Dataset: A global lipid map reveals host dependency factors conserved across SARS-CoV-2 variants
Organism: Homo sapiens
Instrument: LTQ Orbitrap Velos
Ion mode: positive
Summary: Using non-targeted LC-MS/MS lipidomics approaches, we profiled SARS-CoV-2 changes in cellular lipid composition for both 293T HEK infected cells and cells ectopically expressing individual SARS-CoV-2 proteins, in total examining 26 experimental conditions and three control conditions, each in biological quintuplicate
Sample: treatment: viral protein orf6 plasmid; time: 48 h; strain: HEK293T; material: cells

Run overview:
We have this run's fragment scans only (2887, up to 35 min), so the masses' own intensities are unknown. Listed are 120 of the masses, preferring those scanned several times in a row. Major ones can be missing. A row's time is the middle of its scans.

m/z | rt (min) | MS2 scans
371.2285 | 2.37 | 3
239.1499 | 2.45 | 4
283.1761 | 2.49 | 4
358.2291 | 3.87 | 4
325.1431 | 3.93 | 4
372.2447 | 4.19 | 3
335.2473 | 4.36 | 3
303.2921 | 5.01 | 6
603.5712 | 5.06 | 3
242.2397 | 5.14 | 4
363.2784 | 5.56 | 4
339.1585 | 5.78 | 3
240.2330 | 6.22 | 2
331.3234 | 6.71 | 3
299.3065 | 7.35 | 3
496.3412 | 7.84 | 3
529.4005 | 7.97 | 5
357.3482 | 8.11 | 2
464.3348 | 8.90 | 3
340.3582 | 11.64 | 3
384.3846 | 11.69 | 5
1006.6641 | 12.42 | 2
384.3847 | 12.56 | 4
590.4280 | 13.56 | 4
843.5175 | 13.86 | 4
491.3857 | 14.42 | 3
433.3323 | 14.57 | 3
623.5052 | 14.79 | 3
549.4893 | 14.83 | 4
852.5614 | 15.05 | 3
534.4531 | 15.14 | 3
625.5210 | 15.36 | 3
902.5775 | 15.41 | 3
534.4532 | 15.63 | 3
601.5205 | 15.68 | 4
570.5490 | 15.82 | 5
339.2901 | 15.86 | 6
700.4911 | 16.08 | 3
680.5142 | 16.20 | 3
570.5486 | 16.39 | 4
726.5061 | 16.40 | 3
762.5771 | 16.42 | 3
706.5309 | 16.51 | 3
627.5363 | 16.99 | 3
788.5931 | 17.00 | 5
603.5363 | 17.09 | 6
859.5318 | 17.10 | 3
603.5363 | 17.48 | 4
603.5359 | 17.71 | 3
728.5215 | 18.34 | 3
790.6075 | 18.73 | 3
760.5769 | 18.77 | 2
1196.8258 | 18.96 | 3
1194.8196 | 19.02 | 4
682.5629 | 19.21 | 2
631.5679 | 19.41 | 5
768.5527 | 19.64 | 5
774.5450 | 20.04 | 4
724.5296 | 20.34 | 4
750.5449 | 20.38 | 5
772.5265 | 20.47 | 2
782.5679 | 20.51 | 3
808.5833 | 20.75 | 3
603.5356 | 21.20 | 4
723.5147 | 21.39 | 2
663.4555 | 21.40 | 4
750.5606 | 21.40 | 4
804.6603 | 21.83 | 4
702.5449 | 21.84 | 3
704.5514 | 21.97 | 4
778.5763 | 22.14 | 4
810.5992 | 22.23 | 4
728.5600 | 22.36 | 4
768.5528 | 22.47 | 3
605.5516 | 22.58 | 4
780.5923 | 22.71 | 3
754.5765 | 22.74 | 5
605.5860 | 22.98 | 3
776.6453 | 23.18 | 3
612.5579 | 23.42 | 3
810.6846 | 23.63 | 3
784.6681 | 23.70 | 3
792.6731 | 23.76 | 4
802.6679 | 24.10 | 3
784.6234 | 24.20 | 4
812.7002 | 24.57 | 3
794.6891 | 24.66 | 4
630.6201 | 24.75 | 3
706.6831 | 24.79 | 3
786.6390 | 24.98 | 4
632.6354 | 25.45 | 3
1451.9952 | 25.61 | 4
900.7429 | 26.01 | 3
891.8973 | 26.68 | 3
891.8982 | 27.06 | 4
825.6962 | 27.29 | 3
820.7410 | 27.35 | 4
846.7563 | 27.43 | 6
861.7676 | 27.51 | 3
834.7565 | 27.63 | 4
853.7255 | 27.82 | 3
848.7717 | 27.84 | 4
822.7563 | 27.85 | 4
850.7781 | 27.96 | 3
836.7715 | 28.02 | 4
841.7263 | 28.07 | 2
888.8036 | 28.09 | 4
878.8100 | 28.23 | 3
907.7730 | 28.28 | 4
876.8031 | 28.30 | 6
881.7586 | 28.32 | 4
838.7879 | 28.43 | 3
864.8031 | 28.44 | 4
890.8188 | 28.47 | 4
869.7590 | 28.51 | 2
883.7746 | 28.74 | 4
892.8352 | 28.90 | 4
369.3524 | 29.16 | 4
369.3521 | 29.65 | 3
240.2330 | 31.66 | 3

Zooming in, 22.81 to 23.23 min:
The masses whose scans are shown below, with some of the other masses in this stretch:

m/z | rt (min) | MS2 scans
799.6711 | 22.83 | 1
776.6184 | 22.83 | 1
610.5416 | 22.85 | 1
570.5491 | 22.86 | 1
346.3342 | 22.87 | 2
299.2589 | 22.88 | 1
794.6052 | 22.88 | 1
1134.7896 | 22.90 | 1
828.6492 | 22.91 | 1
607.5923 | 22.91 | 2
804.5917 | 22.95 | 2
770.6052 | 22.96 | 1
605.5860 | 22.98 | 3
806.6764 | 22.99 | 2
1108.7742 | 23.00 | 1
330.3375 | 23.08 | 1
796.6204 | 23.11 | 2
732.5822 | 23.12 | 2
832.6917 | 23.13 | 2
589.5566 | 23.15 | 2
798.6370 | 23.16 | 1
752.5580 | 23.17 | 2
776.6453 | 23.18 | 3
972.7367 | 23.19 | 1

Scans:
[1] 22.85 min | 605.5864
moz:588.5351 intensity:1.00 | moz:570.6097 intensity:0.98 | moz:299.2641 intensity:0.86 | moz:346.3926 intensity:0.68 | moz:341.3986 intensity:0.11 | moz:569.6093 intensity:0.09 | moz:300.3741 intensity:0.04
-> Reads as inorganic or metal-containing ion. This scan alone may not settle the call.

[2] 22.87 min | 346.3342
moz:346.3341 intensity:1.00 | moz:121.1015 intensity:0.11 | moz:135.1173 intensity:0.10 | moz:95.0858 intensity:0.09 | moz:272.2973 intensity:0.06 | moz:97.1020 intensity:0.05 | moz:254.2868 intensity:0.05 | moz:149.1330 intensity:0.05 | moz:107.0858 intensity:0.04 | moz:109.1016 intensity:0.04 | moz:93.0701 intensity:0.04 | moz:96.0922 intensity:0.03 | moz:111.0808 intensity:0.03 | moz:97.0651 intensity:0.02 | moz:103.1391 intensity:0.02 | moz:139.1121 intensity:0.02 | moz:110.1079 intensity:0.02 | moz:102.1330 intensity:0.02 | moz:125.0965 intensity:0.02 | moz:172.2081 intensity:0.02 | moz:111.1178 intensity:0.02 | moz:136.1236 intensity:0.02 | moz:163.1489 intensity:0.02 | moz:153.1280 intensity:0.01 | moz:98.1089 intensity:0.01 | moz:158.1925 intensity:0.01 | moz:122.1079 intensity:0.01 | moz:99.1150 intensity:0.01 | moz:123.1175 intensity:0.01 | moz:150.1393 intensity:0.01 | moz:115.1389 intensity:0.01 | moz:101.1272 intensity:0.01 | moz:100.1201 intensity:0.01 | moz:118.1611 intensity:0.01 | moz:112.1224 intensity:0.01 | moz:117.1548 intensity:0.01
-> By mass alone: 139.1121 C9H15O+, 135.1173 C10H15+, 125.0965 C8H13O+, 123.1175 C9H15+, 121.1015 C9H13+, 111.1178 C8H15+, 111.0808 C7H11O+, 109.1016 C8H13+, 107.0858 C8H11+, 97.1020 C7H13+, 97.0651 C6H9O+, 95.0858 C7H11+, 93.0701 C7H9+. No confident formula. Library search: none.

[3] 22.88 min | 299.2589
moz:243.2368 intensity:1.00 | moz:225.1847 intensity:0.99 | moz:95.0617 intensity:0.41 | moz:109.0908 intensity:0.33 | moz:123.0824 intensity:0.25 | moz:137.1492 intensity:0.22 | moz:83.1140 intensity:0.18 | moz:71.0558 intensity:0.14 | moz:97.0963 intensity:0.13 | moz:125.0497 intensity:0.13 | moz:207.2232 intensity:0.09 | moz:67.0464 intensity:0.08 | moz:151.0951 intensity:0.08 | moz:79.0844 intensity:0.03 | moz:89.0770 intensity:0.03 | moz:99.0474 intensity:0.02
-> Ion formula C18H35O3+; adduct and structure open. This scan alone may not settle the call. Some main peaks are unassigned, so the spectrum may be mixed.

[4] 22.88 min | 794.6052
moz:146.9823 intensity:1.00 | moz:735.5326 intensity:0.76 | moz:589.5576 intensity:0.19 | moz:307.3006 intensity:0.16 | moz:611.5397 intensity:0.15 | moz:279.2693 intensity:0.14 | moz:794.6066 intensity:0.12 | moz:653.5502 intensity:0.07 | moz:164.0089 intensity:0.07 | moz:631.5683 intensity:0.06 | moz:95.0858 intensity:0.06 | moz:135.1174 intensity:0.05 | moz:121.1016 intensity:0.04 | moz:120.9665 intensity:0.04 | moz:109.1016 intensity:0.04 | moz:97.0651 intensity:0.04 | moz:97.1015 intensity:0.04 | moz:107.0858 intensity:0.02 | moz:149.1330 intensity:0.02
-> Tentatively the lipid PC O-36:2 (C44H86NO7P, [M+Na]+).
Peaks: m/z 794.6066 C44H86NNaO7P+ precursor | m/z 735.5326 C41H77NaO7P+ | m/z 631.5683 C41H75O4+ | m/z 589.5576 C39H73O3+ | m/z 307.3006 C21H39O+ | m/z 279.2693 C19H35O+ | m/z 164.0089 C2H8NNaO4P+ | m/z 146.9823 C2H5NaO4P+ | m/z 135.1174 C10H15+ | m/z 121.1016 C9H13+ | m/z 95.0858 C7H11+

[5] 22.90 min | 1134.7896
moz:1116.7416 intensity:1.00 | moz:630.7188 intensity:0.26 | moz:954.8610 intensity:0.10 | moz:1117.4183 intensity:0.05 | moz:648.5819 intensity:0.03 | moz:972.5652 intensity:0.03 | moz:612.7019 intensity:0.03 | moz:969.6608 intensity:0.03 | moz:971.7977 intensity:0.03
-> Best ion formula, uncertain: C60H112NO18+. This scan alone may not settle the call. Some main peaks are unassigned, so the spectrum may be mixed.

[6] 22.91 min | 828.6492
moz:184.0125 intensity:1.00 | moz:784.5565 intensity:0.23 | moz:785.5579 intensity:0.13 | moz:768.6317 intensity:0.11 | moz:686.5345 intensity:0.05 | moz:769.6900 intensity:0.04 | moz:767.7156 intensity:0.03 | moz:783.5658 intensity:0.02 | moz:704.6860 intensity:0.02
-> Best ion formula, uncertain: C47H91NO8P+. This scan alone may not settle the call.

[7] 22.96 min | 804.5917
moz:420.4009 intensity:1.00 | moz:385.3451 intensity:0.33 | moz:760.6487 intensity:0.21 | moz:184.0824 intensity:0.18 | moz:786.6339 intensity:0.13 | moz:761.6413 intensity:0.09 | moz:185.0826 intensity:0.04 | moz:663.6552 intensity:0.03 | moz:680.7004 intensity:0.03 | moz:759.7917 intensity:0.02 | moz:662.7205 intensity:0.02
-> Ion formula C47H83NO7P+; adduct and structure open. This scan alone may not settle the call. Some main peaks are unassigned, so the spectrum may be mixed.

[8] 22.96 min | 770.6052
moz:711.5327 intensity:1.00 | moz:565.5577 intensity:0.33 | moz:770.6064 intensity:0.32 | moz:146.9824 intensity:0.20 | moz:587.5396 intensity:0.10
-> C42H86NNaO7P+; most likely C42H86NO7P as [M+Na]+. No structure assigned. Likely class: Glycerophospholipids.
Peaks: m/z 770.6064 C42H86NNaO7P+ precursor | m/z 711.5327 C39H77NaO7P+ | m/z 565.5577 C37H73O3+ | m/z 146.9824 C2H5NaO4P+

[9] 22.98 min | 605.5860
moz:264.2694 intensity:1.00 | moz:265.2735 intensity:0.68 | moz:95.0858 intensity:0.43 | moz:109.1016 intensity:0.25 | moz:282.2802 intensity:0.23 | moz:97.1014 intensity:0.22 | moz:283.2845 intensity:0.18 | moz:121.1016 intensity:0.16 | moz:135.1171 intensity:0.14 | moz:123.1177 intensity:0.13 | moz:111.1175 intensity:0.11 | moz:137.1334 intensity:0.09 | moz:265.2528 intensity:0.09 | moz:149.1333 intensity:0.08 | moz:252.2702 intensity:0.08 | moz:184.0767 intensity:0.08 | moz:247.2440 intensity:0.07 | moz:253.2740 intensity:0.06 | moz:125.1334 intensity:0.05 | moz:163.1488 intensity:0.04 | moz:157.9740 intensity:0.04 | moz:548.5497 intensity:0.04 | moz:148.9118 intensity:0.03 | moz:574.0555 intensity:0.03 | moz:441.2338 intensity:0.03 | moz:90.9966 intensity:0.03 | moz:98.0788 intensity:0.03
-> By mass alone: 149.1333 C11H17+, 137.1334 C10H17+, 135.1171 C10H15+, 123.1177 C9H15+, 121.1016 C9H13+, 111.1175 C8H15+, 109.1016 C8H13+, 97.1014 C7H13+, 95.0858 C7H11+. No confident formula. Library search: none.

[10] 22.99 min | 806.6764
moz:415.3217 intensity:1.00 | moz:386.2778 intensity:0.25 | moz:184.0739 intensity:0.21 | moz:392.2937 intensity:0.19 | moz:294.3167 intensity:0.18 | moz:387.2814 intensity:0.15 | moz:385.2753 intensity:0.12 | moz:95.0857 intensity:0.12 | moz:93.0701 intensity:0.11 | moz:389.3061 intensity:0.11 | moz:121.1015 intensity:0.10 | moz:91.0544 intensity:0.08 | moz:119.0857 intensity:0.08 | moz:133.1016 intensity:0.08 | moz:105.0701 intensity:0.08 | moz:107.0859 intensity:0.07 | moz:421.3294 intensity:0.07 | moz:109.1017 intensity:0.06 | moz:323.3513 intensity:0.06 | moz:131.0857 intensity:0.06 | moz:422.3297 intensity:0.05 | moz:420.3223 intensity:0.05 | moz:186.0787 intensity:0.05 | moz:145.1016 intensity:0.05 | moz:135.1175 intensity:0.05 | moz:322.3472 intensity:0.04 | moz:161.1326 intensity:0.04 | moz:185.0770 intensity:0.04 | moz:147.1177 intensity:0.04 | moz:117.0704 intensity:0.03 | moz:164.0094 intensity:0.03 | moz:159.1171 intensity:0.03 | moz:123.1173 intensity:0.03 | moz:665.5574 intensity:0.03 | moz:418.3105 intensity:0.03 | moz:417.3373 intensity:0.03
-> By mass alone: 133.1016 C10H13+, 131.0857 C10H11+, 121.1015 C9H13+, 119.0857 C9H11+, 109.1017 C8H13+, 107.0859 C8H11+, 105.0701 C8H9+, 95.0857 C7H11+, 93.0701 C7H9+, 91.0544 C7H7+. No confident formula. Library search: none.

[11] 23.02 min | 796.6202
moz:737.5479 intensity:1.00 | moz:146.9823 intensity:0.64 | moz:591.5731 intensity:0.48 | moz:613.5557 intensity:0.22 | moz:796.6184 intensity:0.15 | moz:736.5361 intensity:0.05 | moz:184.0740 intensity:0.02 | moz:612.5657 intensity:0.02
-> Best ion formula, uncertain: C44H88NNaO7P+. Likely class: Glycerophospholipids.
Peaks: m/z 796.6184 C44H88NNaO7P+ precursor | m/z 737.5479 C41H79NaO7P+ | m/z 591.5731 C39H75O3+ | m/z 146.9823 C2H5NaO4P+

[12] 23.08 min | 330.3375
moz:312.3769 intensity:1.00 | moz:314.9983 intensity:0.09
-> Best ion formula, uncertain: C20H44NO2+. Some main peaks are unassigned, so the spectrum may be mixed.

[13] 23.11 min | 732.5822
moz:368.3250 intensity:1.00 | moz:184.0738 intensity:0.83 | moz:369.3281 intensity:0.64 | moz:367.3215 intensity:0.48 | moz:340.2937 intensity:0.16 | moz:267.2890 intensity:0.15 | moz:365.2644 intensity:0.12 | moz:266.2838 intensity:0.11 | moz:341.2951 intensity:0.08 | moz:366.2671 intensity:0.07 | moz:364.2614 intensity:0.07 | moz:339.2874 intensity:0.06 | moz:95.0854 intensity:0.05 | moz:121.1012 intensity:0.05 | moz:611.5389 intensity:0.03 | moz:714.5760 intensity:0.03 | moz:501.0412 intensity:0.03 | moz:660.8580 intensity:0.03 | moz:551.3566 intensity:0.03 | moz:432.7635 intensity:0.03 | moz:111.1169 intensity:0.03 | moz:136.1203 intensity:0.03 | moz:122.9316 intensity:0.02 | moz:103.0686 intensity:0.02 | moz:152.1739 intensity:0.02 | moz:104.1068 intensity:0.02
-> Best ion formula, uncertain: C41H81NO7P+. Likely class: Glycerophospholipids. What was isolated is the M+2 isotope of that ion.

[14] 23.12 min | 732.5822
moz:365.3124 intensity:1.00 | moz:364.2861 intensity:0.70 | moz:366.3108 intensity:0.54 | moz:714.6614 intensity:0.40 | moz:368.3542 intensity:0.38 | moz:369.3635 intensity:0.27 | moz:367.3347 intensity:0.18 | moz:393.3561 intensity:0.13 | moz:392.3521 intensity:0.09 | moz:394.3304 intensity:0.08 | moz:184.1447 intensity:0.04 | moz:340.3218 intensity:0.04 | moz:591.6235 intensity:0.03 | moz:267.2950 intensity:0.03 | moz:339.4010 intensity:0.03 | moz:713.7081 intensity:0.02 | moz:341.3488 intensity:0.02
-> Best ion formula, uncertain: C41H81NO7P+. What was isolated is the M+2 isotope of that ion.

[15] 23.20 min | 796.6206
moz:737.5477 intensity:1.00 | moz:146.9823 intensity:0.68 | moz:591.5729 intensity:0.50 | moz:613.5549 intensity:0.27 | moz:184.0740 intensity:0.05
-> Best ion formula, uncertain: C44H88NNaO7P+.
Peaks: m/z 737.5477 C41H79NaO7P+ | m/z 591.5729 C39H75O3+ | m/z 146.9823 C2H5NaO4P+

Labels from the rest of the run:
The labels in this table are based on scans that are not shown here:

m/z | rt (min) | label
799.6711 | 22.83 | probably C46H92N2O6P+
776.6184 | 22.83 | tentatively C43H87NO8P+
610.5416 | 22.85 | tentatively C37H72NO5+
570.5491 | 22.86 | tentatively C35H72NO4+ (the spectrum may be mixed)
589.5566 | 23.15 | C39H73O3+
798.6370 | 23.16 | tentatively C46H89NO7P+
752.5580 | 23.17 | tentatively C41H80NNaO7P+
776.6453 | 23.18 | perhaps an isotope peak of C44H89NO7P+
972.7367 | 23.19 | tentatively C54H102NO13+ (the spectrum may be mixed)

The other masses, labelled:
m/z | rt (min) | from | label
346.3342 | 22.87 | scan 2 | unlabelled
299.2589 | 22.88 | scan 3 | probably C18H35O3+ (the spectrum may be mixed)
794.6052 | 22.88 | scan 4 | tentatively PC O-36:2, C44H86NO7P [M+Na]+
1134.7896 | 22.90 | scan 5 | tentatively C60H112NO18+ (the spectrum may be mixed)
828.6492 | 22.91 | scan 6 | tentatively C47H91NO8P+
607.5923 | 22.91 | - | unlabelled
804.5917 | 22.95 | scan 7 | probably C47H83NO7P+ (the spectrum may be mixed)
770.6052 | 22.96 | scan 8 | probably C42H86NO7P [M+Na]+
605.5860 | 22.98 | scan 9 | unlabelled
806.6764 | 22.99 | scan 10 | unlabelled
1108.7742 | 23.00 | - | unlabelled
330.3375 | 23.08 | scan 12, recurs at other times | tentatively C20H44NO2+ (the spectrum may be mixed) (perhaps background, or a peak's tail)
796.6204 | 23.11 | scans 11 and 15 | tentatively C44H88NNaO7P+
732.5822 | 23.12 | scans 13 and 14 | perhaps an isotope peak of C41H81NO7P+
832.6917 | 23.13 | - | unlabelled